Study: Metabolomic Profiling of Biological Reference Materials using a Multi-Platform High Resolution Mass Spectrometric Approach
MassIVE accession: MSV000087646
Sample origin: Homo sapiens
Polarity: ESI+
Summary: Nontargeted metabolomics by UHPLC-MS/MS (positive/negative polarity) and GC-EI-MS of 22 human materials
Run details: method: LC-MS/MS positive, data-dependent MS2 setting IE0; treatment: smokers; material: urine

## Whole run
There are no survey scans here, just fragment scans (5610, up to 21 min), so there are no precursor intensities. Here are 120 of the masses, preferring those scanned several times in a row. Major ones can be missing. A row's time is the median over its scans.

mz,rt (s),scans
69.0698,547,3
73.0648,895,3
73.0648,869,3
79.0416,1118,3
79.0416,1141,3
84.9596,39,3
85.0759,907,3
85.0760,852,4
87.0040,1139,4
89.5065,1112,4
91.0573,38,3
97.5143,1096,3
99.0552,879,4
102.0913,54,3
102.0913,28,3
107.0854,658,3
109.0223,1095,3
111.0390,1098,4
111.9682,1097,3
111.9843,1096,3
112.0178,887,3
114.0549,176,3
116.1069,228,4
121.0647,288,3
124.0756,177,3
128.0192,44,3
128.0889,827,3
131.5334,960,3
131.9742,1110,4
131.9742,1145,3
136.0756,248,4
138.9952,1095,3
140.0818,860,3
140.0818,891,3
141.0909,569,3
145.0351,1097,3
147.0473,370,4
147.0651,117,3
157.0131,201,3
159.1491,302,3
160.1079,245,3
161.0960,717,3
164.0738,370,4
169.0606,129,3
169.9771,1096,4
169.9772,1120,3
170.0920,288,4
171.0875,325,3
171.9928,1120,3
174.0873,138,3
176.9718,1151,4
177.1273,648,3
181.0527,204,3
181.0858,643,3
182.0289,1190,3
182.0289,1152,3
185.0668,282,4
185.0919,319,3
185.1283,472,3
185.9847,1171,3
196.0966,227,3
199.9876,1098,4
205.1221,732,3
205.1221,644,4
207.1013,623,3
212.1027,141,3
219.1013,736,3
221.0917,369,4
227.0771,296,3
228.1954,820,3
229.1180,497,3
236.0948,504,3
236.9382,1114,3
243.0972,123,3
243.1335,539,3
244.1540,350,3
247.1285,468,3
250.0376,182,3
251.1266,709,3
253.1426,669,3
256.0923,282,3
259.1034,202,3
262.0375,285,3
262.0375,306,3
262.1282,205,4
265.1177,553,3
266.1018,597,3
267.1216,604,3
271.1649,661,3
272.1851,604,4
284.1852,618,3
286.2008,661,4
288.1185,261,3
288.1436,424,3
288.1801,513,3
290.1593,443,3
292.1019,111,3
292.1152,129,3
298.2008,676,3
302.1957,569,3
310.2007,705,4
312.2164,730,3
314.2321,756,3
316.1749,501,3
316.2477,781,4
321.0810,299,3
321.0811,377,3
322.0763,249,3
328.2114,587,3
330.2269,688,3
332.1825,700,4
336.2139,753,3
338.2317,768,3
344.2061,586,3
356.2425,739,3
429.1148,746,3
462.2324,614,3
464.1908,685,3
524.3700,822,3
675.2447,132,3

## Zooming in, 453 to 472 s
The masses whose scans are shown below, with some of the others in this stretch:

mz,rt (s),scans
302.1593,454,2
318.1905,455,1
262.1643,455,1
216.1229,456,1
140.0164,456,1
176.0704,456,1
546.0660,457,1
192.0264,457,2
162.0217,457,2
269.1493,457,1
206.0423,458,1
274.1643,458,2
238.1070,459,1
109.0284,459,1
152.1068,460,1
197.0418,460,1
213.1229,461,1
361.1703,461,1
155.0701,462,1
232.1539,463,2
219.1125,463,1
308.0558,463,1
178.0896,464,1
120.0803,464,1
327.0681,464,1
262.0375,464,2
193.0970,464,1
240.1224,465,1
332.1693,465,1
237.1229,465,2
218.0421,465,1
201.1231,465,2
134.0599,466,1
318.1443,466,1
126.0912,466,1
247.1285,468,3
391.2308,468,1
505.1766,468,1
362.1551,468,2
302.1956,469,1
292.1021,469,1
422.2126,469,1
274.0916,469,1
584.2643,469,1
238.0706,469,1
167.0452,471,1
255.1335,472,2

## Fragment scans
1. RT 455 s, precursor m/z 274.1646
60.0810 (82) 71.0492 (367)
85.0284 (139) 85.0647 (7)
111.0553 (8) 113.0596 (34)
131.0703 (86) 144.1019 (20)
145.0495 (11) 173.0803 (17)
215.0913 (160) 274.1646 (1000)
C13H24NO5+; most likely C13H23NO5 as [M+H]+. No structure assigned. Confidence 0.72.
Peak formulas, by exact mass:
- m/z 60.0810 C3H10N+
- m/z 71.0492 C4H7O+
- m/z 85.0284 C4H5O2+
- m/z 113.0596 C6H9O2+
- m/z 131.0703 C6H11O3+
- m/z 144.1019 C7H14NO2+
- m/z 173.0803 C8H13O4+
- m/z 215.0913 C10H15O5+ (C3H9N lost)
- m/z 274.1646 precursor

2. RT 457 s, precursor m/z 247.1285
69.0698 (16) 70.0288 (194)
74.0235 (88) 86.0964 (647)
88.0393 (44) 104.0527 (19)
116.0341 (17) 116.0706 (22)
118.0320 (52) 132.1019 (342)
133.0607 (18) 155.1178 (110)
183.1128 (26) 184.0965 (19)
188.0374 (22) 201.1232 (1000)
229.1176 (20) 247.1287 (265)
C10H19N2O5+; most likely C10H18N2O5 as [M+H]+. No structure assigned. Confidence 0.99.
Peak formulas, by exact mass:
- m/z 70.0288 C3H4NO+
- m/z 74.0235 C2H4NO2+
- m/z 86.0964 C5H12N+
- m/z 88.0393 C3H6NO2+
- m/z 132.1019 C6H14NO2+
- m/z 155.1178 C8H15N2O+ (C2H4O4 lost)
- m/z 201.1232 C9H17N2O3+ (CH2O2 lost)
- m/z 247.1287 precursor
Structure candidates for C10H18N2O5 [M+H]+, most likely first:
- beta-Aspartylleucine, CC(C)CC(NC(=O)CC(N)C(=O)O)C(=O)O, p=0.43
- Asp-Ile, CCC(C)C(NC(=O)C(N)CC(=O)O)C(=O)O, p=0.03
- other, p=0.54

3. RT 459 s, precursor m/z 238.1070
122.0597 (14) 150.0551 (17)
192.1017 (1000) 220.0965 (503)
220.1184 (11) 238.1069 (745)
C12H16NO4+; most likely C12H15NO4 as [M+H]+. No structure assigned. Confidence 0.90.
Peak formulas, by exact mass:
- m/z 192.1017 C11H14NO2+ (CH2O2 lost)
- m/z 220.0965 C12H14NO3+ (H2O lost)
- m/z 238.1069 precursor
Structure candidates for C12H15NO4 [M+H]+, most likely first:
- Salsoline-1-carboxylate, COc1cc2c(cc1O)CCNC2(C)C(=O)O, p=0.07
- CC(C(=O)O)N1C(=O)C2C3CCC(C3)C2C1=O, p=0.04
- other, p=0.89

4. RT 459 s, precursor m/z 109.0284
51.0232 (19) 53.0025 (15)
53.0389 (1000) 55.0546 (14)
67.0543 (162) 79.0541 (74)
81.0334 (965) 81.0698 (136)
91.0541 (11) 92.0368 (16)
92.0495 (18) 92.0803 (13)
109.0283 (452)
Composition C6H5O2+; not identified further. Confidence 1.00.
Peak formulas, by exact mass:
- m/z 53.0389 C4H5+ (C2O2 lost)
- m/z 81.0334 C5H5O+ (CO lost)
- m/z 109.0283 precursor
Structure candidates, most likely first:
- 5-Hydroxymethyl-2-furancarboxaldehyde, O=Cc1ccc(CO)o1 as [M+H-H2O]+, p=0.21
- 1,4-benzoquinone, O=C1C=CC(=O)C=C1 as [M+H]+, p=0.04
- other, p=0.75

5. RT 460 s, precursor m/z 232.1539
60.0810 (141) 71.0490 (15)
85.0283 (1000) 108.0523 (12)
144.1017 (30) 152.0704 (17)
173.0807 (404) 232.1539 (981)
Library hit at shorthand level: CAR 4:0 | C11H22NO4 | [M]+. Belongs to acylcarnitine.
Peak formulas, by exact mass:
- m/z 60.0810 C3H10N+
- m/z 71.0490 C4H7O+
- m/z 85.0283 C4H5O2+
- m/z 144.1017 C7H14NO2+ (C4H8O2 lost)
- m/z 173.0807 C8H13O4+ (C3H9N lost)
- m/z 232.1539 precursor

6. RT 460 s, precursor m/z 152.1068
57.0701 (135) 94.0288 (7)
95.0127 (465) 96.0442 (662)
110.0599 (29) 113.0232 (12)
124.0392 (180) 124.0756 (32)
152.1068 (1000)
C9H14NO+; most likely C9H13NO as [M+H]+. No structure assigned. Confidence 0.85.
Peak formulas, by exact mass:
- m/z 57.0701 C4H9+ (C5H5NO lost)
- m/z 96.0442 C5H6NO+ (C4H8 lost)
- m/z 110.0599 C6H8NO+ (C3H6 lost)
- m/z 124.0756 C7H10NO+ (C2H4 lost)
- m/z 152.1068 precursor

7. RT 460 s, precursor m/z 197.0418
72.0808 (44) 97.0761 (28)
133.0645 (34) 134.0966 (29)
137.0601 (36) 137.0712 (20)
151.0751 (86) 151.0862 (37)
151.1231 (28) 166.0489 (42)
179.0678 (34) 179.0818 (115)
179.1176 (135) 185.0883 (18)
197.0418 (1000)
Tentative composition C7H10NaO5+. Another ion of the same compound would help confirm this.

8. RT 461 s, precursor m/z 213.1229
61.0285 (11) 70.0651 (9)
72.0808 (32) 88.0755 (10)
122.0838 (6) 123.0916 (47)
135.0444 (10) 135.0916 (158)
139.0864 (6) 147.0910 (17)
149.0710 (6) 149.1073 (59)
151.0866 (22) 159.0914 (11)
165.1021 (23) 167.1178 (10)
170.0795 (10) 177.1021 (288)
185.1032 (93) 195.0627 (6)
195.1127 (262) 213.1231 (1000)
C10H17N2O3+; most likely C10H16N2O3 as [M+H]+. No structure assigned. Confidence 0.98. Likely class: Diazines.
Peak formulas, by exact mass:
- m/z 72.0808 C4H10N+
- m/z 123.0916 C7H11N2+ (C3H6O3 lost)
- m/z 135.0916 C8H11N2+ (C2H6O3 lost)
- m/z 147.0910 C9H11N2+
- m/z 149.1073 C9H13N2+ (CH2O2 + H2O lost)
- m/z 151.0866 C8H11N2O+ (C2H6O2 lost)
- m/z 165.1021 C9H13N2O+ (CH4O2 lost)
- m/z 177.1021 C10H13N2O+ (2 H2O lost)
- m/z 195.1127 C10H15N2O2+ (H2O lost)
- m/z 213.1231 precursor
Structure candidates for C10H16N2O3 [M+H]+, most likely first:
- Cc1cnc(C)c(CC(O)C(O)CO)n1 (in silico), p=0.08
- 4-(5,6-dimethylpyrazin-2-yl)butane-1,2,3-triol, Cc1ncc(CC(O)C(O)CO)nc1C, p=0.07
- Cc1cnc(CC(O)C(O)CO)c(C)n1 (in silico), p=0.04
- other, p=0.81

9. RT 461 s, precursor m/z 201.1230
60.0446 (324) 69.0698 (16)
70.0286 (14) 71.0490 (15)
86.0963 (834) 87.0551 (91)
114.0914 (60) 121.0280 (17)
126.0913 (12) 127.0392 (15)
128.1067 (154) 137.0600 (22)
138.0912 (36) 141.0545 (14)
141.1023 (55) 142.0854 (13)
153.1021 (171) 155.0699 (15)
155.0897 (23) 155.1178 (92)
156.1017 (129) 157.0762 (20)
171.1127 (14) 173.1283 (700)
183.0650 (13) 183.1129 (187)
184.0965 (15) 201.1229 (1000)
Composition C9H17N2O3+; not identified further. Confidence 1.00. Likely class: Carboxylic acids and derivatives. Possibly formed in the source.
Peak formulas, by exact mass:
- m/z 60.0446 C2H6NO+
- m/z 86.0963 C5H12N+
- m/z 87.0551 C3H7N2O+
- m/z 114.0914 C6H12NO+ (C3H5NO2 lost)
- m/z 128.1067 C7H14NO+ (C2H3NO2 lost)
- m/z 138.0912 C8H12NO+ (CH5NO2 lost)
- m/z 141.1023 C7H13N2O+ (C2H4O2 lost)
- m/z 153.1021 C8H13N2O+ (CH4O2 lost)
- m/z 155.1178 C8H15N2O+ (CH2O2 lost)
- m/z 156.1017 C8H14NO2+ (CH3NO lost)
- m/z 173.1283 C8H17N2O2+ (CO lost)
- m/z 183.1129 C9H15N2O2+ (H2O lost)
- m/z 201.1229 precursor

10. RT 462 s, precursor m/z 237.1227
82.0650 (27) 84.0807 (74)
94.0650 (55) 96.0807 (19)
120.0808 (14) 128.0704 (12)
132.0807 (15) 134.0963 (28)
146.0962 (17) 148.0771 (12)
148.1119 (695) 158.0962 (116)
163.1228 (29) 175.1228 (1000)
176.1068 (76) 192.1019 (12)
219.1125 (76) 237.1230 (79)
Composition C12H17N2O3+; not identified further. Confidence 1.00.
Peak formulas, by exact mass:
- m/z 84.0807 C5H10N+
- m/z 94.0650 C6H8N+
- m/z 148.1119 C10H14N+ (C2H3NO3 lost)
- m/z 158.0962 C11H12N+ (CH5NO3 lost)
- m/z 175.1228 C11H15N2+ (CH2O3 lost)
- m/z 176.1068 C11H14NO+ (CH3NO2 lost)
- m/z 219.1125 C12H15N2O2+ (H2O lost)
- m/z 237.1230 precursor

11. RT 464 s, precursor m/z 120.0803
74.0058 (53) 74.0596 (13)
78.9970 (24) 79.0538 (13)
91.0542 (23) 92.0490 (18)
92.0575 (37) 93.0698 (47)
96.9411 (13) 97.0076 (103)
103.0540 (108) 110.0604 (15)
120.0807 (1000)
Composition C8H10N+; not identified further.

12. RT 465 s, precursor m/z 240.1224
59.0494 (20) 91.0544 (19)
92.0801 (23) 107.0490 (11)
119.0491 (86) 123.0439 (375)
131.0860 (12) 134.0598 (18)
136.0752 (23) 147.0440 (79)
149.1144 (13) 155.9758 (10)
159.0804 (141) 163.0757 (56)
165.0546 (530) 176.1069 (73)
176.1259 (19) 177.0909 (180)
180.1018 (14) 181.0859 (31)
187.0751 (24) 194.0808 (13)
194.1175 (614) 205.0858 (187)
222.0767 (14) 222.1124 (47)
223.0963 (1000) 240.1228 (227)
Composition C12H18NO4+; not identified further. Confidence 1.00. Likely class: Carboxylic acids and derivatives.
Peak formulas, by exact mass:
- m/z 119.0491 C8H7O+
- m/z 123.0439 C7H7O2+
- m/z 147.0440 C9H7O2+
- m/z 159.0804 C11H11O+
- m/z 163.0757 C10H11O2+ (C2H7NO2 lost)
- m/z 165.0546 C9H9O3+ (C3H9NO lost)
- m/z 176.1069 C11H14NO+ (CH2O2 + H2O lost)
- m/z 177.0909 C11H13O2+ (CH5NO2 lost)
- m/z 194.1175 C11H16NO2+ (CH2O2 lost)
- m/z 205.0858 C12H13O3+ (H2O + NH3 lost)
- m/z 222.1124 C12H16NO3+ (H2O lost)
- m/z 223.0963 C12H15O4+ (NH3 lost)
- m/z 240.1228 precursor

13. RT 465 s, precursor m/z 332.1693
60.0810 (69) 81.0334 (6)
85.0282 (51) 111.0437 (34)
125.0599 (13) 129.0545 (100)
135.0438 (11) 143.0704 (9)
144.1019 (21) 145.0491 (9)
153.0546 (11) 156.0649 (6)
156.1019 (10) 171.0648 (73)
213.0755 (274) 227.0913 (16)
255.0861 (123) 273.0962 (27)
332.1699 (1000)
Likely the lipid CAR 8:2;O3 (C15H25NO7, [M+H]+). Confidence 0.74.
Peak formulas, by exact mass:
- m/z 60.0810 C3H10N+
- m/z 85.0282 C4H5O2+
- m/z 111.0437 C6H7O2+
- m/z 125.0599 C7H9O2+
- m/z 129.0545 C6H9O3+
- m/z 135.0438 C8H7O2+
- m/z 144.1019 C7H14NO2+
- m/z 171.0648 C8H11O4+
- m/z 213.0755 C10H13O5+
- m/z 227.0913 C11H15O5+
- m/z 255.0861 C12H15O6+
- m/z 273.0962 C12H17O7+ (C3H9N lost)
- m/z 332.1699 precursor

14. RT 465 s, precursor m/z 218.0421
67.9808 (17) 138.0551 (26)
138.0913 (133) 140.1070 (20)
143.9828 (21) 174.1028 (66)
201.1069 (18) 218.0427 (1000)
Tentative composition C9H9NNaO4+. Another ion of the same compound would help confirm this.

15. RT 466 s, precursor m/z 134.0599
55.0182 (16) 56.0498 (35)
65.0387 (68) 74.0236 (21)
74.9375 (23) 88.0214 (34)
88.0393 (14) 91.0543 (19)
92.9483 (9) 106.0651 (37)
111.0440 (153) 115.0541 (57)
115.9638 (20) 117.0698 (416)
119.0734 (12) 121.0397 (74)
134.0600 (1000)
Tentative composition C8H8NO+.

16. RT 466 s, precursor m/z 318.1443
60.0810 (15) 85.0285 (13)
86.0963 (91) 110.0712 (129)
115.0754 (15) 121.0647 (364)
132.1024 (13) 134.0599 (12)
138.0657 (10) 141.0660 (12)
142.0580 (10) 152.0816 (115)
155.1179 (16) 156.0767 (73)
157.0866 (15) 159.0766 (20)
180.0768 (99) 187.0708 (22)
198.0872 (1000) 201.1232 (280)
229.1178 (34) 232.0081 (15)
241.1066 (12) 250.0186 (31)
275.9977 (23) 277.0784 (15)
C16H20N3O4+; most likely C16H19N3O4 as [M+H]+. No structure assigned. Confidence 0.85. Likely class: Carboxylic acids and derivatives.
Peak formulas, by exact mass:
- m/z 86.0963 C5H12N+
- m/z 110.0712 C5H8N3+
- m/z 121.0647 C8H9O+
- m/z 152.0816 C7H10N3O+
- m/z 156.0767 C6H10N3O2+
- m/z 180.0768 C8H10N3O2+
- m/z 198.0872 C8H12N3O3+

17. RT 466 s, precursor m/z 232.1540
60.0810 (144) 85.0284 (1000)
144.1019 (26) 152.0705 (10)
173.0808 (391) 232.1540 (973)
[M+H]+ of CAR 4:0, C11H21NO4 (rule-based lipid annotation).
Peak formulas, by exact mass:
- m/z 60.0810 C3H10N+
- m/z 85.0284 C4H5O2+
- m/z 173.0808 C8H13O4+ (C3H9N lost)
- m/z 232.1540 precursor

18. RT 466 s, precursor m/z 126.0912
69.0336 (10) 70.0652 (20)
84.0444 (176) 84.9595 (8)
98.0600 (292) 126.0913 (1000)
Composition C7H12NO+; not identified further. Possibly formed in the source. Confidence 0.99.
Peak formulas, by exact mass:
- m/z 70.0652 C4H8N+ (C3H4O lost)
- m/z 84.0444 C4H6NO+ (C3H6 lost)
- m/z 98.0600 C5H8NO+ (C2H4 lost)
- m/z 126.0913 precursor

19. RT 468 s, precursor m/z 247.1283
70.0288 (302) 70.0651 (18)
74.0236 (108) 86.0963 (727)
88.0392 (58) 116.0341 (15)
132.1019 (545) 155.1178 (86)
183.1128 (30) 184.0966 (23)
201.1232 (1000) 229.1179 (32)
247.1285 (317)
C10H19N2O5+; most likely C10H18N2O5 as [M+H]+. No structure assigned. Confidence 0.99.
Peak formulas, by exact mass:
- m/z 70.0288 C3H4NO+
- m/z 74.0236 C2H4NO2+
- m/z 86.0963 C5H12N+
- m/z 88.0392 C3H6NO2+
- m/z 132.1019 C6H14NO2+
- m/z 155.1178 C8H15N2O+ (C2H4O4 lost)
- m/z 201.1232 C9H17N2O3+ (CH2O2 lost)
- m/z 247.1285 precursor
Structure candidates for C10H18N2O5 [M+H]+, most likely first:
- beta-Aspartylleucine, CC(C)CC(NC(=O)CC(N)C(=O)O)C(=O)O, p=0.43
- Asp-Ile, CCC(C)C(NC(=O)C(N)CC(=O)O)C(=O)O, p=0.03
- other, p=0.54

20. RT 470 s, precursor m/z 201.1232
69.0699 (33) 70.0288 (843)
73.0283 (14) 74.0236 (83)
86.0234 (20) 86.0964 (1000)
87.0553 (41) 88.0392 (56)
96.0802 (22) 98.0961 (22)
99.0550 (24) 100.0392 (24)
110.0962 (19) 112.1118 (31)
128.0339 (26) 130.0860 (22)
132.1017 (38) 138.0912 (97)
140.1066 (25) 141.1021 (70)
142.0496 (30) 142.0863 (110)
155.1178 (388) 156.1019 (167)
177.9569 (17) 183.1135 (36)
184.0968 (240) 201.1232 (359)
Composition C9H17N2O3+; not identified further. Confidence 1.00. Likely class: Carboxylic acids and derivatives. Possibly formed in the source.
Peak formulas, by exact mass:
- m/z 70.0288 C3H4NO+
- m/z 74.0236 C2H4NO2+
- m/z 86.0964 C5H12N+
- m/z 87.0553 C3H7N2O+
- m/z 88.0392 C3H6NO2+
- m/z 138.0912 C8H12NO+ (CH5NO2 lost)
- m/z 141.1021 C7H13N2O+ (C2H4O2 lost)
- m/z 142.0863 C7H12NO2+ (C2H5NO lost)
- m/z 155.1178 C8H15N2O+ (CH2O2 lost)
- m/z 156.1019 C8H14NO2+ (CH3NO lost)
- m/z 184.0968 C9H14NO3+ (NH3 lost)
- m/z 201.1232 precursor

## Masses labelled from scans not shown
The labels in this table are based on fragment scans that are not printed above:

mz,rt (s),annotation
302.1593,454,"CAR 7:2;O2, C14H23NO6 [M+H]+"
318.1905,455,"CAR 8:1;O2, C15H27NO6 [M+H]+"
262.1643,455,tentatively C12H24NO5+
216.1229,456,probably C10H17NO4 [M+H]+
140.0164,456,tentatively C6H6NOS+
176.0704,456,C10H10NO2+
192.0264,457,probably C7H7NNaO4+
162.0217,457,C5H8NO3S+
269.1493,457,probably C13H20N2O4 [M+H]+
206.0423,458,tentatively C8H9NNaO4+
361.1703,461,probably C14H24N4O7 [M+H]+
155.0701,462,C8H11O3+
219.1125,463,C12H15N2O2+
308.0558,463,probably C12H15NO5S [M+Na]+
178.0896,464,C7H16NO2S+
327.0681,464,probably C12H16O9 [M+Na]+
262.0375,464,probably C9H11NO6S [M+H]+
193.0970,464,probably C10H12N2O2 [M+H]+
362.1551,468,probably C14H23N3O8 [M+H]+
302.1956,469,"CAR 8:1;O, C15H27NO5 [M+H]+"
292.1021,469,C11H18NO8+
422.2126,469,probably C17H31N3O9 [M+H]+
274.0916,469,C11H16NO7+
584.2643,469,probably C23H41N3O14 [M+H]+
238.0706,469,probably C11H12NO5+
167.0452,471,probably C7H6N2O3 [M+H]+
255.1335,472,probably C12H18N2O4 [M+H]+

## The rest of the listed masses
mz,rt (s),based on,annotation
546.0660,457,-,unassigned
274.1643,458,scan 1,probably C13H23NO5 [M+H]+
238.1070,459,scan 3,probably C12H15NO4 [M+H]+
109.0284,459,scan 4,C6H5O2+
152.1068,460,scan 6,probably C9H13NO [M+H]+
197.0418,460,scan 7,tentatively C7H10NaO5+
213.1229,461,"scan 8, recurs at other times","probably C10H16N2O3 [M+H]+ (perhaps background, or a peak's tail)"
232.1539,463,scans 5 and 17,"putatively CAR 4:0, C11H22NO4 [M]+"
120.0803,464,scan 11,probably C8H10N+
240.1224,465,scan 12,C12H18NO4+
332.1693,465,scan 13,"likely CAR 8:2;O3, C15H25NO7 [M+H]+"
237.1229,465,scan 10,C12H17N2O3+
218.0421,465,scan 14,tentatively C9H9NNaO4+
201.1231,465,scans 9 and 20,C9H17N2O3+
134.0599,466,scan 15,tentatively C8H8NO+
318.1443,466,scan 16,probably C16H19N3O4 [M+H]+
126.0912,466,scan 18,C7H12NO+
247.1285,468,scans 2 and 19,probably C10H18N2O5 [M+H]+
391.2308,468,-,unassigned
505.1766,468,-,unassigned